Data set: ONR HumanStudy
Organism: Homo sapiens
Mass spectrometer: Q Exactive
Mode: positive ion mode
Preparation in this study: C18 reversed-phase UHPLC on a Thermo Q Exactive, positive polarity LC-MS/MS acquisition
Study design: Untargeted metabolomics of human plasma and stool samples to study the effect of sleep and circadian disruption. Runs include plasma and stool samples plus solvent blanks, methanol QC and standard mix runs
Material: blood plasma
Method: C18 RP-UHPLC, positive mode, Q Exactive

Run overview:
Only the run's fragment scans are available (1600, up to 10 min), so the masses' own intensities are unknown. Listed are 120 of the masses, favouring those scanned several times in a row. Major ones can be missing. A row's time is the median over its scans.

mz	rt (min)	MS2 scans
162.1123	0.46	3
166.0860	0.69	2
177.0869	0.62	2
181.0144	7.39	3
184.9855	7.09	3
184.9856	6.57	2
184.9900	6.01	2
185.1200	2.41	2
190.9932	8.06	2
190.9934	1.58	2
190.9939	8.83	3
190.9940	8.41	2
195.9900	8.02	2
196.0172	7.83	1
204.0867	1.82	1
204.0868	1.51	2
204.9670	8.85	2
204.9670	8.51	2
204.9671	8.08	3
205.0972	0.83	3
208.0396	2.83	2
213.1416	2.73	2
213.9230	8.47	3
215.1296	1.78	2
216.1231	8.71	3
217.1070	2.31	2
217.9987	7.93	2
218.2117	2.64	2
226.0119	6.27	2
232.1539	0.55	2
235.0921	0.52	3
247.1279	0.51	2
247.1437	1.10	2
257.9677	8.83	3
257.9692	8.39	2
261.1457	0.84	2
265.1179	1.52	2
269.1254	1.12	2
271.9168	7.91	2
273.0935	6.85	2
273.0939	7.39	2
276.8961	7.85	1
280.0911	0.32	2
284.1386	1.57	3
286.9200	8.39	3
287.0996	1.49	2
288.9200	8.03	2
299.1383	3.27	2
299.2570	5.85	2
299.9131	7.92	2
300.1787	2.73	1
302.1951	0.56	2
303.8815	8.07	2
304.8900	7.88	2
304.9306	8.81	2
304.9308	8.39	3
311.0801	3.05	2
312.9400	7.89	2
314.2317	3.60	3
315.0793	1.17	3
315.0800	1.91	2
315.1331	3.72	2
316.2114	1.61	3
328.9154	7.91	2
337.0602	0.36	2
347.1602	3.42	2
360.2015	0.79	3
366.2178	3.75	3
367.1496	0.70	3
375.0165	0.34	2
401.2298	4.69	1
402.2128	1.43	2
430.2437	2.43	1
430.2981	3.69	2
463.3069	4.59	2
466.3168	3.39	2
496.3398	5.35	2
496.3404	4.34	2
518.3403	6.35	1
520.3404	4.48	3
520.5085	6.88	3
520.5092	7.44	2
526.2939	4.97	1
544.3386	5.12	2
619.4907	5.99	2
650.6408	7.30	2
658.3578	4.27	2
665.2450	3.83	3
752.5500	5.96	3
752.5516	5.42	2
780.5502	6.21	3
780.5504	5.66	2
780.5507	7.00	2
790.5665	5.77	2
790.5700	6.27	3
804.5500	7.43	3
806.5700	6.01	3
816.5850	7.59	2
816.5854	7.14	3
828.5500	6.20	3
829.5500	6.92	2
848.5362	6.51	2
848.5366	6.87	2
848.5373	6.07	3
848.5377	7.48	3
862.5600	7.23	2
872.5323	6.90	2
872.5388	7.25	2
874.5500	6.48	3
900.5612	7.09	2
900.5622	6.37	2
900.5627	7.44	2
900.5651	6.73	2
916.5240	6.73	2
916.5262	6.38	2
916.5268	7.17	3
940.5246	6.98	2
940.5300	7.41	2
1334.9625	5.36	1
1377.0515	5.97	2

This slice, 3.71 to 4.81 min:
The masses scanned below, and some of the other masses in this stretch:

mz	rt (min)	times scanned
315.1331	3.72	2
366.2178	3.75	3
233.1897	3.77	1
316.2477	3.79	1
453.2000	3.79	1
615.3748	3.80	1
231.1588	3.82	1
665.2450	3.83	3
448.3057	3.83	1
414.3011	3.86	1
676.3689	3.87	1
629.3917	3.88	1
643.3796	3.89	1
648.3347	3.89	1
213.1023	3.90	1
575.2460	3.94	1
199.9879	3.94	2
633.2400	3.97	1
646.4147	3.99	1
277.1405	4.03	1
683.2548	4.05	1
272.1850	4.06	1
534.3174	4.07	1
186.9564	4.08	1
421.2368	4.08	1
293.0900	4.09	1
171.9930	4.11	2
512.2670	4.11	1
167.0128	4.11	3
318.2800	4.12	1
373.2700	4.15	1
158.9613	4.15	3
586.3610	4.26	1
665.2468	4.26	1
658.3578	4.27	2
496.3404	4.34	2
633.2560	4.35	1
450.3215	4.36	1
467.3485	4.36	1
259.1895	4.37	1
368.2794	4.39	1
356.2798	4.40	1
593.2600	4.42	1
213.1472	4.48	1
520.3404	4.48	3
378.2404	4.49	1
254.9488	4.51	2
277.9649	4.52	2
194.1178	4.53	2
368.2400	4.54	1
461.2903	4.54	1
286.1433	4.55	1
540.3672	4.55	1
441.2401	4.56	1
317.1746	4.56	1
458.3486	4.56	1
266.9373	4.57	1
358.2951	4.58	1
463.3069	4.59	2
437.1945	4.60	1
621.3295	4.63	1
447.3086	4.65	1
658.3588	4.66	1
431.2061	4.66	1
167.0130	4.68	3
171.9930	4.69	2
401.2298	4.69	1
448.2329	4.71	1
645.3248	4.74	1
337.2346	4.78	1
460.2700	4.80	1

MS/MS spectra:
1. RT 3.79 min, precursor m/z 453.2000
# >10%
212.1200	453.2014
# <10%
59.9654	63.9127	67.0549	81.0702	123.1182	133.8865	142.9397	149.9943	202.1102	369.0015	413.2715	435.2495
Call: Fragments with one fitting formula: 81.0702 C6H9+, 67.0549 C5H7+.

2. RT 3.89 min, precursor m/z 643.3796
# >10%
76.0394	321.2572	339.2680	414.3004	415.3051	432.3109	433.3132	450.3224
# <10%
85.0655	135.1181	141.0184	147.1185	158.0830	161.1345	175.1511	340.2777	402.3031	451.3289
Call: Tentatively Glycochenodeoxycholic acid 3-glucuronide, CC(CCC(=O)NCC(=O)O)C1CCC2C3C(O)CC4CC(OC5OC(C(=O)O)C(O)C(O)C5O)CCC4(C)C3CCC12C or a related isomer (C32H51NO11, [M+NH4]+). (p = 0.52). Class: Steroids and steroid derivatives.
Peak formulas, by exact mass:
450.3224 C26H44NO5+
432.3109 C26H42NO4+
414.3004 C26H40NO3+
339.2680 C24H35O+
321.2572 C24H33+
141.0184 C6H5O4+
85.0655 C5H9O+
76.0394 C2H6NO2+
Structure candidates for C32H51NO11 [M+NH4]+, most likely first:
Glycochenodeoxycholic acid 3-glucuronide, CC(CCC(=O)NCC(=O)O)C1CCC2C3C(O)CC4CC(OC5OC(C(=O)O)C(O)C(O)C5O)CCC4(C)C3CCC12C: 0.33
none of these: 0.67

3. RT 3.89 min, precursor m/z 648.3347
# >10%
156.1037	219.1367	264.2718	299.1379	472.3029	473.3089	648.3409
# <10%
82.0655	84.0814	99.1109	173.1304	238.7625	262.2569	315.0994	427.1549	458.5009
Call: Comes out with scan 2, and together they fit one molecule, C32H51NO11, as [M+NH4]+ there and [M+Na]+ here. The ion is then C32H51NNaO11+.
Peak formulas, by exact mass:
648.3409 C32H51NNaO11+ precursor
472.3029 C26H43NNaO5+
427.1549 C18H28NaO10+
299.1379 C14H21NO6+•
84.0814 C5H10N+
82.0655 C5H8N+
Structure candidates for C32H51NO11 [M+Na]+, most likely first:
Glycochenodeoxycholic acid 3-glucuronide, CC(CCC(=O)NCC(=O)O)C1CCC2C3C(O)CC4CC(OC5OC(C(=O)O)C(O)C(O)C5O)CCC4(C)C3CCC12C: 0.11
CC(CCC(=O)NCC(=O)O)C1CCC2C3CCC4CC(OC5OC(C(=O)O)C(O)C(O)C5O)CCC4(C)C3CC(O)C12C (in silico): 0.08
none of these: 0.81

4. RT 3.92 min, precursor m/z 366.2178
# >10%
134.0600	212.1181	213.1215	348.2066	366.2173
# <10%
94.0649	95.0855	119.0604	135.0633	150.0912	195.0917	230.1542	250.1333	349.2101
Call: Likely formula C22H27N3O2 ([M+H]+, ion C22H28N3O2+). (p = 0.89). Class: Benzene and substituted derivatives.
Peak formulas, by exact mass:
366.2173 C22H28N3O2+ precursor
348.2066 C22H26N3O+ (H2O lost)
250.1333 C16H16N3+
212.1181 C13H14N3+
134.0600 C8H8NO+
119.0604 C7H7N2+
94.0649 C6H8N+

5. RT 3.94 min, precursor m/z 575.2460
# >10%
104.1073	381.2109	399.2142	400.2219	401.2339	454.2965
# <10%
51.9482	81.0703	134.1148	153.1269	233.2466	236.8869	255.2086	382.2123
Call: Likely formula C28H40O11 ([M+Na]+, ion C28H40NaO11+). (p = 0.83).
Peak formulas, by exact mass:
401.2339 C24H33O5+
399.2142 C22H32NaO5+
381.2109 C17H33O9+
153.1269 C10H17O+
81.0703 C6H9+

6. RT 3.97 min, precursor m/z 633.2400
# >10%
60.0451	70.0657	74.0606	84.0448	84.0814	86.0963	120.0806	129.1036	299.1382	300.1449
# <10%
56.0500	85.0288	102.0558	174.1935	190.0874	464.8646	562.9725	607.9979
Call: Fragments with one fitting formula: 120.0806 C8H10N+, 86.0963 C5H12N+, 85.0288 C4H5O2+, 84.0814 C5H10N+, 84.0448 C4H6NO+, 74.0606 C3H8NO+, 70.0657 C4H8N+, 60.0451 C2H6NO+. Commonly read as 120.0806 (phenylalanine immonium), 86.0963 (leucine or isoleucine immonium), 84.0814 (lysine or pipecolate immonium), though other structures fit.

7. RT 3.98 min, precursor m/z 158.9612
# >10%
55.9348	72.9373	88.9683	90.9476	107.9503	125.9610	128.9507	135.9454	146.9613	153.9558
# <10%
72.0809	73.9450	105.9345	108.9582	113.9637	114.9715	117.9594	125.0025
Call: Likely inorganic or metal-containing ion. (p = 0.80)

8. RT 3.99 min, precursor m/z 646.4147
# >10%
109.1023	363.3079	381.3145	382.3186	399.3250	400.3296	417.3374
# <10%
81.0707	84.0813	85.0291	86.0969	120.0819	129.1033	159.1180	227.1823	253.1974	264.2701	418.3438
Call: Ion formula probably C33H60NO11+.

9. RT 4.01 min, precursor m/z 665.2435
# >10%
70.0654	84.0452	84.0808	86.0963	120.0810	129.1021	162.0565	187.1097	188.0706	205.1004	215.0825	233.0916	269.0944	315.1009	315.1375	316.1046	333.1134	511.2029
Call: Fragments with one fitting formula: 120.0810 C8H10N+, 86.0963 C5H12N+, 84.0808 C5H10N+, 84.0452 C4H6NO+, 70.0654 C4H8N+. Commonly read as 120.0810 (phenylalanine immonium), 84.0808 (lysine or pipecolate immonium), 84.0452 (glutamate or glutamine fragment), though other structures fit.

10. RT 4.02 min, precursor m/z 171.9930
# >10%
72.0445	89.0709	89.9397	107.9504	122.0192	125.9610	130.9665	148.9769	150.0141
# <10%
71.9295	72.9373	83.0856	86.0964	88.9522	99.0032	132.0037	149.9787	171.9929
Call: Likely inorganic or metal-containing ion. (p = 0.80)

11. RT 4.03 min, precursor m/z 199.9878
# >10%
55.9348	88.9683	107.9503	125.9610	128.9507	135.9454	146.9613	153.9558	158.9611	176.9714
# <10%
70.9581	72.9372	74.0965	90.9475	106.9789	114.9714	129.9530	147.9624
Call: Likely inorganic or metal-containing ion. (p = 0.80)

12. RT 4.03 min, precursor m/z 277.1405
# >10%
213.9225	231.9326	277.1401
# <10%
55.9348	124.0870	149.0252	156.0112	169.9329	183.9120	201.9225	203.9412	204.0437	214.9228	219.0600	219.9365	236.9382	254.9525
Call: Ion formula probably C14H22NaO4+. Another ion of the same compound would help confirm this.

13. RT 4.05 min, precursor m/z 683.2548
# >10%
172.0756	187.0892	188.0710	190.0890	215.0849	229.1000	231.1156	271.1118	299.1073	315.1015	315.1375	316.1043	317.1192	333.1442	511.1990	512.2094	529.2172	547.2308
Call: Unknown.

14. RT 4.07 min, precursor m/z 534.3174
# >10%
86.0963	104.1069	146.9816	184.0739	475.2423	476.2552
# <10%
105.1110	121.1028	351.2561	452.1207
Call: A weak lead: LPC 16:0;O, C24H50NO8P, [M+Na]+. (p = 0.96).
Peak formulas, by exact mass:
475.2423 C21H41NaO8P+ (C3H9N lost)
146.9816 C2H5NaO4P+
104.1069 C5H14NO+
86.0963 C5H12N+

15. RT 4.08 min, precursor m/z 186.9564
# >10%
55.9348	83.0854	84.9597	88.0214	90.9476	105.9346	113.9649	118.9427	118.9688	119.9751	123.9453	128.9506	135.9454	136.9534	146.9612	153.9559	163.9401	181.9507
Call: Likely inorganic or metal-containing ion. (p = 0.80)

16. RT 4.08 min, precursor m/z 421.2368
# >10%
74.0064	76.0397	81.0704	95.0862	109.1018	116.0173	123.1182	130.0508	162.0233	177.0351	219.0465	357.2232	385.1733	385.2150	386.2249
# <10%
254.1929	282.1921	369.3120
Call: Precursor loses 2 H2O to 385.2150. Fragments with one fitting formula: 109.1018 C8H13+, 95.0862 C7H11+, 81.0704 C6H9+, 76.0397 C2H6NO2+.

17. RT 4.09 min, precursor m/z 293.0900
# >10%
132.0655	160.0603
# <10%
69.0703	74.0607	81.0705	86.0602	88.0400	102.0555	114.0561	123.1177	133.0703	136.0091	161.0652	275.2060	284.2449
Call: Fragments with one fitting formula: 132.0655 C5H10NO3+, 81.0705 C6H9+. Ranked ion formulas (unconfirmed): C10H18N2O6P+, score 0.40.

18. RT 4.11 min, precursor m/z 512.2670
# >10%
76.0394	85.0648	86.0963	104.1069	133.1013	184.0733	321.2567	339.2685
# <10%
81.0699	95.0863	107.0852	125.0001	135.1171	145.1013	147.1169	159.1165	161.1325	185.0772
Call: Ranked ion formulas (unconfirmed): C26H42NO7S+, score 0.52. If C26H42NO7S+: assigned product ions: 339.2685 C24H35O+, 321.2567 C24H33+, 161.1325 C12H17+, 159.1165 C12H15+, 147.1169 C11H15+, 145.1013 C11H13+, 135.1171 C10H15+, 133.1013 C10H13+, 107.0852 C8H11+, 104.1069 C5H14NO+, 95.0863 C7H11+, 86.0963 C5H12N+, 85.0648 C5H9O+, 81.0699 C6H9+, 76.0394 C2H6NO2+.

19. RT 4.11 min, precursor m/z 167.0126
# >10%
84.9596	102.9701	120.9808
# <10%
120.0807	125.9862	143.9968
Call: Likely inorganic or metal-containing ion. (p = 0.80)

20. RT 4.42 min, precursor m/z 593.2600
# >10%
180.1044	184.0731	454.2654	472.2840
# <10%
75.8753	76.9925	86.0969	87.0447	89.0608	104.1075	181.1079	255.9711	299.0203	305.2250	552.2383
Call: Fragments with one fitting formula: 104.1075 C5H14NO+, 87.0447 C4H7O2+, 86.0969 C5H12N+.

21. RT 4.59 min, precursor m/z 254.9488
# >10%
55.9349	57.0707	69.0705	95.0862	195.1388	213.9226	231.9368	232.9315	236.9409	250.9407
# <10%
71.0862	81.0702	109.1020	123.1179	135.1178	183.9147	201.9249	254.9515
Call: Likely inorganic or metal-containing ion. (p = 0.80)

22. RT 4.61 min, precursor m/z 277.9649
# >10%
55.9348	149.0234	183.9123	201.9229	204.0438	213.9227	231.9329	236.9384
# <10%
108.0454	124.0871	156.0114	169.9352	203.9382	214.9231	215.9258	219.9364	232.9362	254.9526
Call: Likely inorganic or metal-containing ion. (p = 0.80)

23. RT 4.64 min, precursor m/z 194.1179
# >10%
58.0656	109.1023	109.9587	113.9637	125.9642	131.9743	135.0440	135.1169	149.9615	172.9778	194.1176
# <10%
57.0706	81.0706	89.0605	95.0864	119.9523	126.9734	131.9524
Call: Ion formula probably C11H16NO2+.

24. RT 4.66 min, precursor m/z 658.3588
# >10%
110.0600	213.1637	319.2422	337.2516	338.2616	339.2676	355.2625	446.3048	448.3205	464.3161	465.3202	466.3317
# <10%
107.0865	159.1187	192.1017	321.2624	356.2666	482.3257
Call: Fragments with one fitting formula: 107.0865 C8H11+. Ranked ion formulas (unconfirmed): C36H52NO10+, score 0.28.

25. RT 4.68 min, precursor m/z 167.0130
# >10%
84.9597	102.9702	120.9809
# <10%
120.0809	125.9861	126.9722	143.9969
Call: Likely inorganic or metal-containing ion. (p = 0.80)

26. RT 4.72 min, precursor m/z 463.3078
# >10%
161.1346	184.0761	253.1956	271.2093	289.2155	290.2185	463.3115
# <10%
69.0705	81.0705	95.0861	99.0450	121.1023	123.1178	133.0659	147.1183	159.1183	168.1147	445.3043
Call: Likely formula C27H42O6 ([M+H]+, ion C27H43O6+). (p = 0.72).
Peak formulas, by exact mass:
289.2155 C19H29O2+
253.1956 C19H25+
123.1178 C9H15+
99.0450 C5H7O2+
95.0861 C7H11+
81.0705 C6H9+
Structure candidates for C27H42O6 [M+H]+, most likely first:
CC1C2C(CC3C4CCC5CC(O)C(O)CC5(C)C4CCC32C)OC12CCC(C(=O)O)CO2 (in silico): 0.05
CC1C2C(CC3C4CC(O)C5CC(O)CCC5(C)C4CCC32C)OC12CCC(C(=O)O)CO2 (in silico): 0.05
none of these: 0.90

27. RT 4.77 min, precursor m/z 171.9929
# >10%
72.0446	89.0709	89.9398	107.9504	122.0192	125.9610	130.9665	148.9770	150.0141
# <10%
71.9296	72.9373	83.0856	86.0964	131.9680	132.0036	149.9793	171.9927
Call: Likely inorganic or metal-containing ion. (p = 0.80)

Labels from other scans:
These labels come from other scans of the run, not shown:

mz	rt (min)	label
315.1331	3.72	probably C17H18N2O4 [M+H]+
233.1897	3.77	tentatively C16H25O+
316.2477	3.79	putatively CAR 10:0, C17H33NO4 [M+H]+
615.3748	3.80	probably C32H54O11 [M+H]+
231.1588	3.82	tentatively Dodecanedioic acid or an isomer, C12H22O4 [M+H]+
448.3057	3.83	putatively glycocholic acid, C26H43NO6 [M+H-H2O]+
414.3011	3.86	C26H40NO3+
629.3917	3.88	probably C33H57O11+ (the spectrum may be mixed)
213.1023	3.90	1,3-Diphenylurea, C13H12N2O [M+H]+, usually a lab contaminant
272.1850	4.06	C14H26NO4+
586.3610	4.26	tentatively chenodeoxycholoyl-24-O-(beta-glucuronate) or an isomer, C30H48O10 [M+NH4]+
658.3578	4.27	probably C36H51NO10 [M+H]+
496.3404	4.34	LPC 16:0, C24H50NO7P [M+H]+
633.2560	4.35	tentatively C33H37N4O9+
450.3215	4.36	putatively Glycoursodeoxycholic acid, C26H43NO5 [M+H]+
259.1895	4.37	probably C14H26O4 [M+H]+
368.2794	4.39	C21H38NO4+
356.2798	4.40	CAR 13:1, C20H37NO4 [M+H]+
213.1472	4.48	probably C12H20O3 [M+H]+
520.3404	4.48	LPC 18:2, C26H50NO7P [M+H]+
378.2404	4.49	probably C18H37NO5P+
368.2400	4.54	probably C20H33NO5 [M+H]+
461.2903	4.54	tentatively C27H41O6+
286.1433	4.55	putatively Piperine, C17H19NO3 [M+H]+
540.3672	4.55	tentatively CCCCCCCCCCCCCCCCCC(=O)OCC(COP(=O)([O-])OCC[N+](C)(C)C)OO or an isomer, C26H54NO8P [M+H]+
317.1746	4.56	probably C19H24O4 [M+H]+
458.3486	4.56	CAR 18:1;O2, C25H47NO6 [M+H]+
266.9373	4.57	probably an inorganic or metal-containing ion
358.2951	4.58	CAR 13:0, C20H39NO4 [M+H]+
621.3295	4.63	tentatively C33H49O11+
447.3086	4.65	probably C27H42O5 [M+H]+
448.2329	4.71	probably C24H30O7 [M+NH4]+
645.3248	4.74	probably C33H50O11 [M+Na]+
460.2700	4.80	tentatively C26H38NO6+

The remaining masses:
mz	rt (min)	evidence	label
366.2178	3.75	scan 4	probably C22H27N3O2 [M+H]+
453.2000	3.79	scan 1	unknown
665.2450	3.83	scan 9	unknown
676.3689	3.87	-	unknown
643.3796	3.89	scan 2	tentatively Glycochenodeoxycholic acid 3-glucuronide or an isomer, C32H51NO11 [M+NH4]+
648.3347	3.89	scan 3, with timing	probably [M+Na]+ of the molecule that gives 643.3796 (tentatively Glycochenodeoxycholic acid 3-glucuronide or an isomer)
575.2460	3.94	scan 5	probably C28H40O11 [M+Na]+
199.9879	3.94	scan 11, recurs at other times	probably an inorganic or metal-containing ion (perhaps background, or a peak's tail)
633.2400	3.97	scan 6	unknown
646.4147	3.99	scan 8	tentatively C33H60NO11+
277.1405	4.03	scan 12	tentatively C14H22NaO4+
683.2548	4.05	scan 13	unknown
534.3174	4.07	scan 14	tentatively LPC 16:0;O, C24H50NO8P [M+Na]+
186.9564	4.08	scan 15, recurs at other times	probably an inorganic or metal-containing ion (perhaps background, or a peak's tail)
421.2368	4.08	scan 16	unknown
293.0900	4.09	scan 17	unknown
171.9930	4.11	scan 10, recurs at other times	probably an inorganic or metal-containing ion (perhaps background, or a peak's tail)
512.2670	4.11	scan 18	unknown
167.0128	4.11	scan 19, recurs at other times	probably an inorganic or metal-containing ion (perhaps background, or a peak's tail)
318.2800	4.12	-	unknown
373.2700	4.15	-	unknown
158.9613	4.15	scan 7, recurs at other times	probably an inorganic or metal-containing ion (perhaps background, or a peak's tail)
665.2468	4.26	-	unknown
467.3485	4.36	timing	probably [M+NH4]+ of the molecule that gives 450.3215 (putatively Glycoursodeoxycholic acid)
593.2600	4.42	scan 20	unknown
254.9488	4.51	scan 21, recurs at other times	probably an inorganic or metal-containing ion (perhaps background, or a peak's tail)
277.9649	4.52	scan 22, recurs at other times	probably an inorganic or metal-containing ion (perhaps background, or a peak's tail)
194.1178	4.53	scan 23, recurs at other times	tentatively C11H16NO2+ (perhaps background, or a peak's tail)
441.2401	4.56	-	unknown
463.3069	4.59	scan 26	probably C27H42O6 [M+H]+
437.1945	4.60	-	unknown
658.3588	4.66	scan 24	unknown
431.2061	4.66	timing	probably [M+H]+ of the molecule that gives 448.2329 (C24H30O7)
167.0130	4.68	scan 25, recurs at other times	probably an inorganic or metal-containing ion (perhaps background, or a peak's tail)
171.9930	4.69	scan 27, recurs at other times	probably an inorganic or metal-containing ion (perhaps background, or a peak's tail)
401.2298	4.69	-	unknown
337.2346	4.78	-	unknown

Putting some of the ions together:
- At 3.89 min, 2 masses probably come from one molecule, tentatively Glycochenodeoxycholic acid 3-glucuronide or an isomer (C32H51NO11): 643.3796 [M+NH4]+ and 648.3347 [M+Na]+.
- At 4.36 min, 2 masses probably come from one molecule, putatively Glycoursodeoxycholic acid (C26H43NO5): 450.3215 [M+H]+ and 467.3485 [M+NH4]+.
- At 4.71 min, 2 masses probably come from one molecule, C24H30O7: 448.2329 [M+NH4]+ and 431.2061 [M+H]+.